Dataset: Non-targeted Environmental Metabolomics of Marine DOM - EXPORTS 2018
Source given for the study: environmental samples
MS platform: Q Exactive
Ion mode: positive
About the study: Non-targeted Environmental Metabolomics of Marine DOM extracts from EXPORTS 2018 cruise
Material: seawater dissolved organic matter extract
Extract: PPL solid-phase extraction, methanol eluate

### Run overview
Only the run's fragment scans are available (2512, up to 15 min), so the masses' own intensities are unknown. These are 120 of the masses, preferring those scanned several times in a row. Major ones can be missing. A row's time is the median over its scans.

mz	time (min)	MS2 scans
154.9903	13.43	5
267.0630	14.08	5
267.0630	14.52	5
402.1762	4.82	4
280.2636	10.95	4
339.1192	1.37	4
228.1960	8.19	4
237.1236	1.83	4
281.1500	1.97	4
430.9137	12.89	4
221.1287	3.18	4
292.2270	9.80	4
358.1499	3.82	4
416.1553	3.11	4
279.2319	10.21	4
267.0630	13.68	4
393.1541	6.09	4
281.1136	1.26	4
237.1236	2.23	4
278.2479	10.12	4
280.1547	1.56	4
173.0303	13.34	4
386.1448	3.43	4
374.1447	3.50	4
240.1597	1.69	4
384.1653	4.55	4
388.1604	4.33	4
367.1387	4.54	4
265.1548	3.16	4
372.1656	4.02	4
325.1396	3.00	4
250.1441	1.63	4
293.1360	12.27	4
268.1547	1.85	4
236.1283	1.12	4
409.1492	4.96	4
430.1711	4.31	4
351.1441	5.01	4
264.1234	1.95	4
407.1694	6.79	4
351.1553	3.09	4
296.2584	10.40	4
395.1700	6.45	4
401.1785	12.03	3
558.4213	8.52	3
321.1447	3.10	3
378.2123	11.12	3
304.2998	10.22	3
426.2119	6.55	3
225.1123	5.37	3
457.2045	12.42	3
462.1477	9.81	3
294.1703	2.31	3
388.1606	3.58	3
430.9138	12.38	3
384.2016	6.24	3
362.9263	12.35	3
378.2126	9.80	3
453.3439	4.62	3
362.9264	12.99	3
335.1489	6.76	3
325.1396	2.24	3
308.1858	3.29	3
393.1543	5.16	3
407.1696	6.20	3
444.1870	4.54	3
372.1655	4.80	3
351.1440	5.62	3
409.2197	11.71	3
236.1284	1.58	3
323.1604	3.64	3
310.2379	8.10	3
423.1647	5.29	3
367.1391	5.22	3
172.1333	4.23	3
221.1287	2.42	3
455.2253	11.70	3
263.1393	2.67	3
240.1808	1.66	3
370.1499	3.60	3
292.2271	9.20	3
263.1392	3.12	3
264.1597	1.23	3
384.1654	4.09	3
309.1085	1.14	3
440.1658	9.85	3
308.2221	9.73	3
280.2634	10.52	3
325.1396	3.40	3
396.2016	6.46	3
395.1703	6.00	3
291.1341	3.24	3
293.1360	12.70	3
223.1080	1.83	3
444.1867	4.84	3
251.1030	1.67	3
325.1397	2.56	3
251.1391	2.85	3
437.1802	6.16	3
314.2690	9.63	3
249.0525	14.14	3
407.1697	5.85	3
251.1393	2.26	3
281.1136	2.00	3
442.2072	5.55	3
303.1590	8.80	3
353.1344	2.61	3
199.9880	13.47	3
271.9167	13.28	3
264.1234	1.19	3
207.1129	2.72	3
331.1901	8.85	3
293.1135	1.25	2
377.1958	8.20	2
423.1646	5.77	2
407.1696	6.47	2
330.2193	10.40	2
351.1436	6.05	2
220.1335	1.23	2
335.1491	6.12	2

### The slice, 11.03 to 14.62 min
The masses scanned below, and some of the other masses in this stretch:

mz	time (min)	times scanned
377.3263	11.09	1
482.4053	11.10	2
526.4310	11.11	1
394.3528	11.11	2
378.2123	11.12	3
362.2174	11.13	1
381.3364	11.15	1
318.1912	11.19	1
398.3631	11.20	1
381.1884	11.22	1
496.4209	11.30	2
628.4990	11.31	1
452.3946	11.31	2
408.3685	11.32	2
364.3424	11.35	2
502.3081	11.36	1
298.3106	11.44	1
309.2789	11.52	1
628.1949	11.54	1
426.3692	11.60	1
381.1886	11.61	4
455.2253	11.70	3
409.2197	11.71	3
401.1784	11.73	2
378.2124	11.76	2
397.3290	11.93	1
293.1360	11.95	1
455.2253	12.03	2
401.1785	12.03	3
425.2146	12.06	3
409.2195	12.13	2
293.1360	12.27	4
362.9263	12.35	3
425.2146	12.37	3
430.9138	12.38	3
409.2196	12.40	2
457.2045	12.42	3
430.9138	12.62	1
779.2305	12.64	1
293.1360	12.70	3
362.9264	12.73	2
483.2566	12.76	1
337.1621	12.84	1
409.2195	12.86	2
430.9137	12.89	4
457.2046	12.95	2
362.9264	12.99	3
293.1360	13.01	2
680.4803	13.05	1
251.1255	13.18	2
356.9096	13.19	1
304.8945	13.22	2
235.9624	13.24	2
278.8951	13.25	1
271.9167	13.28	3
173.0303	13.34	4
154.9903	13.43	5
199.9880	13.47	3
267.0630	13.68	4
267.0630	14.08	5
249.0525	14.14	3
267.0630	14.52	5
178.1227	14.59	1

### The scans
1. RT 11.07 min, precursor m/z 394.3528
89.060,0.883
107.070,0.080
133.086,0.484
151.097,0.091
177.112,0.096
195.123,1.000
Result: Likely formula C21H44O5 ([M+NH4]+, ion C21H48NO5+). Estimated probability 0.98. Class: Organooxygen compounds.
Candidates for C21H44O5 [M+NH4]+, with the chance of each:
2-[2-[2-(2-tridecoxyethoxy)ethoxy]ethoxy]ethanol, CCCCCCCCCCCCCOCCOCCOCCOCCO: 0.13
2-[2-[2-(2-tridecan-7-yloxyethoxy)ethoxy]ethoxy]ethanol, CCCCCCC(CCCCCC)OCCOCCOCCOCCO: 0.06
CCCCCCCCCCCC(C)OCCOCCOCCOCCO (in silico): 0.04
other: 0.77

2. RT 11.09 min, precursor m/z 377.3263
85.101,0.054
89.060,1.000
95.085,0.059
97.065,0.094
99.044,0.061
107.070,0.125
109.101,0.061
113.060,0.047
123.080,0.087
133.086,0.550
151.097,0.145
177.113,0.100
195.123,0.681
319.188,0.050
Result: Elutes with scan 1, and together they fit one molecule, C21H44O5, as [M+NH4]+ there and [M+H]+ here. [M+H]+ of C21H44O5; a weak lead is 2-[2-[2-(2-tridecoxyethoxy)ethoxy]ethoxy]ethanol, CCCCCCCCCCCCCOCCOCCOCCOCCO or something close to it. Estimated probability 0.60. Class: Organooxygen compounds.

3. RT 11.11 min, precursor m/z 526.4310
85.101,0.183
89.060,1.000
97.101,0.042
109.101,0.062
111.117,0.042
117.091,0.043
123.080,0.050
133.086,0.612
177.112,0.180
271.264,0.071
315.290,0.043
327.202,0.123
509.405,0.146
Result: Likely formula C27H56O8 ([M+NH4]+, ion C27H60NO8+). Estimated probability 0.94. Class: Organooxygen compounds.
Candidates for C27H56O8 [M+NH4]+, with the chance of each:
CCCCCCCCCCCCCOCCOCCOCCOCCOCCOCCOCCO: 0.19
CCCCCCCCCCCC(C)OCCOCCOCCOCCOCCOCCOCCO (in silico): 0.10
other: 0.71

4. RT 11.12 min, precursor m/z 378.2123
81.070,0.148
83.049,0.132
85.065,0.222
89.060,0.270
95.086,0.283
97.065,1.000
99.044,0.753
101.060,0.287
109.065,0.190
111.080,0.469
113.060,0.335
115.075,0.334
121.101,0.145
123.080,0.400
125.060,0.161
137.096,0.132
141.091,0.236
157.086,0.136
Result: The ion is C17H32NO8+. Estimated probability 0.95.
Candidates for C17H28O8 [M+NH4]+, with the chance of each:
C(OCC(COCC1CO1)(COCC1CO1)COCC1CO1)C1CO1: 0.25
other: 0.75

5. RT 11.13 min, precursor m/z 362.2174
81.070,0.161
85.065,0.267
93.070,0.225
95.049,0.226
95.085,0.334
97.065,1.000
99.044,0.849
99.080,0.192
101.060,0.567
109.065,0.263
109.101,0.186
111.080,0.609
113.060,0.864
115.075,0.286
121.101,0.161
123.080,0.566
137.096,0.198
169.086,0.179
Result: The ion is C17H32NO7+. Estimated probability 0.98.

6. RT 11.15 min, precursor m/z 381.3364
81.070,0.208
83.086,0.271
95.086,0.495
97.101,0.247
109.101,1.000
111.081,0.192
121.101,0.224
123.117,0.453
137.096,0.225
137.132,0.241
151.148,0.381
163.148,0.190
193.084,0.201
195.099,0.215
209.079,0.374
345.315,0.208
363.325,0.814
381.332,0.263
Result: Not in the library, but it fragments like FA 22:1 offset by +42.0106 = +C2H2O. So [M+H]+ of C24H44O3. The link is tentative.

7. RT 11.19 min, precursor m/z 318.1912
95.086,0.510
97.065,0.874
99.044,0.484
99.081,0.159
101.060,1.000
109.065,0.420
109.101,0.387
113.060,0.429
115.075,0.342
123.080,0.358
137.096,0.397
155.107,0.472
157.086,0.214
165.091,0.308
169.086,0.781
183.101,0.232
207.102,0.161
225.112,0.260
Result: The ion is C15H28NO6+. Estimated probability 0.94.

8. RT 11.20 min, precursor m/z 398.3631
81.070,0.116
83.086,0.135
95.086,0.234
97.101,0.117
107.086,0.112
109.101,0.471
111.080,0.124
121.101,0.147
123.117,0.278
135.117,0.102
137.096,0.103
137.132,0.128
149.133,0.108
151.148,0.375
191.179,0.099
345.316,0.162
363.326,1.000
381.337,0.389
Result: Appears at about the same time as scan 6, and the two masses fit one molecule, C24H44O3, as [M+H]+ there and [M+NH4]+ here. That would make the ion C24H48NO3+.

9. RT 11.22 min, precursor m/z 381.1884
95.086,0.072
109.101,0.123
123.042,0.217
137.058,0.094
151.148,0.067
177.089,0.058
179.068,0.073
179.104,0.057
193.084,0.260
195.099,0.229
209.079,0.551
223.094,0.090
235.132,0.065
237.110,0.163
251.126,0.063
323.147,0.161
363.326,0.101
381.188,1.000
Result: Likely formula C18H30O7 ([M+Na]+, ion C18H30NaO7+). Estimated probability 0.93.

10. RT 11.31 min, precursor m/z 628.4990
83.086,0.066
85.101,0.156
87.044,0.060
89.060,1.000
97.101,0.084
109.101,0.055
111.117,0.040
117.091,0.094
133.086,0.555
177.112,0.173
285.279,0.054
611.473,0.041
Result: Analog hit: Polidocanol | CCCCCCCCCCCCOCCOCCOCCOCCOCCOCCOCCOCCOCCO | [M+NH4]+ | delta +28.0313 | +C2H4. Formula C32H66O10, [M+NH4]+. Likely change: C2H4 more (chain two carbons longer, or two methyls). The scaffold is a hypothesis.

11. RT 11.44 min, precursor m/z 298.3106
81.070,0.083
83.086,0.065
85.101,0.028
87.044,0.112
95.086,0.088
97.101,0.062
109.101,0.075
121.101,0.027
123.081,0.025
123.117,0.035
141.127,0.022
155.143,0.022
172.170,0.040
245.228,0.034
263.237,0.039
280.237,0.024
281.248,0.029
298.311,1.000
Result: Best ion formula, uncertain: C19H40NO+. Estimated probability 0.86.

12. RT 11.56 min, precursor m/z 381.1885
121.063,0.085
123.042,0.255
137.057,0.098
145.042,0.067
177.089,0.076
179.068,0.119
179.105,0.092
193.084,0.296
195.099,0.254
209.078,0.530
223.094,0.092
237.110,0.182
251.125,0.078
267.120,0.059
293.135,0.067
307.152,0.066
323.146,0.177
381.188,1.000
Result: Likely formula C18H30O7 ([M+Na]+, ion C18H30NaO7+). Estimated probability 0.96.

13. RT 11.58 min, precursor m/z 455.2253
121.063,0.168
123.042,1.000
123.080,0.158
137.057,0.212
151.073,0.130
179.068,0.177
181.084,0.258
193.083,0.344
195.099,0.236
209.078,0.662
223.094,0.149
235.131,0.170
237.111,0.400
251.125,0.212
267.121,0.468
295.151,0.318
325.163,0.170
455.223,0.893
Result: Likely formula C21H36O9 ([M+Na]+, ion C21H36NaO9+). Estimated probability 0.92.

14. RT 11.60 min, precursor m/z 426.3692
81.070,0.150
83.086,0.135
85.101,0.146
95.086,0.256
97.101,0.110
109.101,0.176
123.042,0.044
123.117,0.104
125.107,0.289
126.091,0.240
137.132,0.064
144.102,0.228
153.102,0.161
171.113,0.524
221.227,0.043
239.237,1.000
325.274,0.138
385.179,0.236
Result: Ion C24H48N3O3+; neutral C24H47N3O3, RDBE 3; structure open.

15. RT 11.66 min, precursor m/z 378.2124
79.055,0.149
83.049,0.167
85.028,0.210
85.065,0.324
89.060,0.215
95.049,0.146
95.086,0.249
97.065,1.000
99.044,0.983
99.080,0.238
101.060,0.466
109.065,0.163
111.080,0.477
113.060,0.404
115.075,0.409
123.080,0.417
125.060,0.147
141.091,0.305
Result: The ion is C17H32NO8+. Estimated probability 0.95.
Candidates for C17H28O8 [M+NH4]+, with the chance of each:
C(OCC(COCC1CO1)(COCC1CO1)COCC1CO1)C1CO1: 0.25
other: 0.75

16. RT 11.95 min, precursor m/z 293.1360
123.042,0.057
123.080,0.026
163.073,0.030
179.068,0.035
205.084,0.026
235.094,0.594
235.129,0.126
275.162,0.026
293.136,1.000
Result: Likely formula C14H22O5 ([M+Na]+, ion C14H22NaO5+). Estimated probability 0.97.

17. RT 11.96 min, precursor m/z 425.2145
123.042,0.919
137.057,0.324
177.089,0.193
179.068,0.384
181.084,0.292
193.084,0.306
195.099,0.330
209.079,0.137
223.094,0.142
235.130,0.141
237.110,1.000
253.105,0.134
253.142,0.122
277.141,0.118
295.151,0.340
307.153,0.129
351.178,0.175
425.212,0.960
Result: Likely formula C20H34O8 ([M+Na]+, ion C20H34NaO8+). Estimated probability 0.93.

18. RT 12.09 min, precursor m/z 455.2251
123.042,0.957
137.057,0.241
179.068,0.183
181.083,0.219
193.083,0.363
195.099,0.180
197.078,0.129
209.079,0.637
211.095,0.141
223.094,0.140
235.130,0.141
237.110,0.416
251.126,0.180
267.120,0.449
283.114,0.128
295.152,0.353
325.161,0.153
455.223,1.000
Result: Likely formula C21H36O9 ([M+Na]+, ion C21H36NaO9+). Estimated probability 0.92.

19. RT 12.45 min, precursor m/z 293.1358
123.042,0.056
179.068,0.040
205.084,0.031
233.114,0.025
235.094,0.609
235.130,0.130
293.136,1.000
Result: Likely formula C14H22O5 ([M+Na]+, ion C14H22NaO5+). Estimated probability 0.98.

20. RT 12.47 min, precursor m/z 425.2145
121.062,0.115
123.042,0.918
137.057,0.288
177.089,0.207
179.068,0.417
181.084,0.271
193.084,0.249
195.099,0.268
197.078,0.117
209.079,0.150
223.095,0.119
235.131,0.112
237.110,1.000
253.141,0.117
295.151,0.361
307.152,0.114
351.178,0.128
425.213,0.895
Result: Likely formula C20H34O8 ([M+Na]+, ion C20H34NaO8+). Estimated probability 0.93.

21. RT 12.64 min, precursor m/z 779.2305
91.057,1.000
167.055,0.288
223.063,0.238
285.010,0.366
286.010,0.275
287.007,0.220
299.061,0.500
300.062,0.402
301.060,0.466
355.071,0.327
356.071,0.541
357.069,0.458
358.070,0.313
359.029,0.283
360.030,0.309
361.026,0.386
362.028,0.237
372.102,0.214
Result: Unassigned.

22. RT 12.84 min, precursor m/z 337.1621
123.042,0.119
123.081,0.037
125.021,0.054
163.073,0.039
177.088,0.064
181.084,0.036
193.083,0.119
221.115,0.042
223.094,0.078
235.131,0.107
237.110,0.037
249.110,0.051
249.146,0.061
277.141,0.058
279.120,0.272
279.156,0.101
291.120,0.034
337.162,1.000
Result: Mass differences fit C2H6O to 291.120, C2H4O2 to 277.141. Likely formula C16H26O6 ([M+Na]+, ion C16H26NaO6+). Estimated probability 0.85.

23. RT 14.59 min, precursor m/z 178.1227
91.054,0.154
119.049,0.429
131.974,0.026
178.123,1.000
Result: The ion is C11H16NO+. Estimated probability 1.00.
Candidates for C11H16NO [M]+, with the chance of each:
[(E)-2-(4-hydroxyphenyl)ethenyl]-trimethylazanium, C[N+](C)(C)C=Cc1ccc(O)cc1: 0.12
trimethyl(phenacyl)azanium, C[N+](C)(C)CC(=O)c1ccccc1: 0.10
trimethyl-(4-methylbenzoyl)azanium, Cc1ccc(C(=O)[N+](C)(C)C)cc1: 0.06
(2-formylphenyl)methyl-trimethylazanium, C[N+](C)(C)Cc1ccccc1C=O: 0.05
other: 0.67

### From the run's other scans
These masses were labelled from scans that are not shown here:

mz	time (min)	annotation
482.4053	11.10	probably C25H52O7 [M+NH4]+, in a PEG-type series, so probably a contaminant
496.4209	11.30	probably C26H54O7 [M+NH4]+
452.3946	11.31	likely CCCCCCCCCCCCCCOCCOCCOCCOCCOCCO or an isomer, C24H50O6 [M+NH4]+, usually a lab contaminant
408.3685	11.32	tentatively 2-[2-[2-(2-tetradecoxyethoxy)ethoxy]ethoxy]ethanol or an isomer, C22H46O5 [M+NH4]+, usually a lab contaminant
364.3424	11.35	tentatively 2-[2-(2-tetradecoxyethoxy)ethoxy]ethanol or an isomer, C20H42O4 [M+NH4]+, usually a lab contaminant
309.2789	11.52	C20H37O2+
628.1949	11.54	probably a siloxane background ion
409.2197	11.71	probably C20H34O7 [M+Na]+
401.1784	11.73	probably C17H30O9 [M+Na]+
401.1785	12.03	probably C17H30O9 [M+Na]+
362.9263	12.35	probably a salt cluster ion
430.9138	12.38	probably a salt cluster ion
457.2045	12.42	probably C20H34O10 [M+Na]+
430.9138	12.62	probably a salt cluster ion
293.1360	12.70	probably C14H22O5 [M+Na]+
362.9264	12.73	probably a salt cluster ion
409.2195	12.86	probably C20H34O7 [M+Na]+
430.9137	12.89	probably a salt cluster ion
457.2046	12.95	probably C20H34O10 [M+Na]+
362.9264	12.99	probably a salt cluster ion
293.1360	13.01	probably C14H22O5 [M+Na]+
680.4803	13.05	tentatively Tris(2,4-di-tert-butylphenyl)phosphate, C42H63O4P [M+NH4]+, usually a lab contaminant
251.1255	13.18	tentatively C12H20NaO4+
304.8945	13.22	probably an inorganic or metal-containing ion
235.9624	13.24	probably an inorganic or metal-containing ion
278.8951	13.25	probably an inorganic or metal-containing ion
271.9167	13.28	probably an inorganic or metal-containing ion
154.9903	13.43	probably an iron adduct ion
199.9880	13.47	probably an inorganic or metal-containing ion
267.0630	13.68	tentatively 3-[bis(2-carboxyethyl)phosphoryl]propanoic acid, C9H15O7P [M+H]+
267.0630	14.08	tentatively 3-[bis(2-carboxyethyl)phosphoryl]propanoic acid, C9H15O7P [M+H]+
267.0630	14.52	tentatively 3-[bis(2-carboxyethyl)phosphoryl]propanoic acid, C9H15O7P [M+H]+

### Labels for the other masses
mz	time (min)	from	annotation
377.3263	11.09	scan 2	tentatively 2-[2-[2-(2-tridecoxyethoxy)ethoxy]ethoxy]ethanol or an isomer, C21H44O5 [M+H]+, usually a lab contaminant
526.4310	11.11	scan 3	probably C27H56O8 [M+NH4]+, in a PEG-type series, so probably a contaminant
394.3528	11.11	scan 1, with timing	probably [M+NH4]+ of the molecule that gives 377.3263 (C21H44O5), usually a lab contaminant
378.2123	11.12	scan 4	C17H32NO8+
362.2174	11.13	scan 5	C17H32NO7+
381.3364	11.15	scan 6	probably C24H44O3 [M+H]+
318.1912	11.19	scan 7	C15H28NO6+
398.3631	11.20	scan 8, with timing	probably [M+NH4]+ of the molecule that gives 381.3364 (C24H44O3)
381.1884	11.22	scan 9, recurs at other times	probably C18H30O7 [M+Na]+ (perhaps background, or a peak's tail)
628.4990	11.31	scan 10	probably C32H66O10 [M+NH4]+
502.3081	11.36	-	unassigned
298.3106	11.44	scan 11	tentatively C19H40NO+
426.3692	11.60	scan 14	C24H48N3O3+
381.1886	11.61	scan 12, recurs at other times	probably C18H30O7 [M+Na]+ (perhaps background, or a peak's tail)
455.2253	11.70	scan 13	probably C21H36O9 [M+Na]+
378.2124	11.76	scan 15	C17H32NO8+
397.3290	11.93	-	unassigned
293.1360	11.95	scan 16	probably C14H22O5 [M+Na]+
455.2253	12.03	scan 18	probably C21H36O9 [M+Na]+
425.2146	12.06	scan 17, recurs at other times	probably C20H34O8 [M+Na]+ (perhaps background, or a peak's tail)
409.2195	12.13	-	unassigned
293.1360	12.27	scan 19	probably C14H22O5 [M+Na]+
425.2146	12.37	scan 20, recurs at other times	probably C20H34O8 [M+Na]+ (perhaps background, or a peak's tail)
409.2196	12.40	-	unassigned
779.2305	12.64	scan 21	unassigned
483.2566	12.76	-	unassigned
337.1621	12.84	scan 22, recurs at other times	probably C16H26O6 [M+Na]+ (perhaps background, or a peak's tail)
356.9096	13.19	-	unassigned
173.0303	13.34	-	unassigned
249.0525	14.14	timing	probably [M+H-H2O]+ of the molecule that gives 267.0630 (C9H15O7P)
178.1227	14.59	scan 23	C11H16NO+

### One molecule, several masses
- At 11.09 min, 2 masses probably come from one molecule, tentatively 2-[2-[2-(2-tridecoxyethoxy)ethoxy]ethoxy]ethanol or an isomer (C21H44O5), usually a lab contaminant: 377.3263 [M+H]+ and 394.3528 [M+NH4]+.
- At 11.15 min, 2 masses probably come from one molecule, C24H44O3: 381.3364 [M+H]+ and 398.3631 [M+NH4]+.
- At 14.08 min, 2 masses probably come from one molecule, tentatively 3-[bis(2-carboxyethyl)phosphoryl]propanoic acid (C9H15O7P): 267.0630 [M+H]+ and 249.0525 [M+H-H2O]+.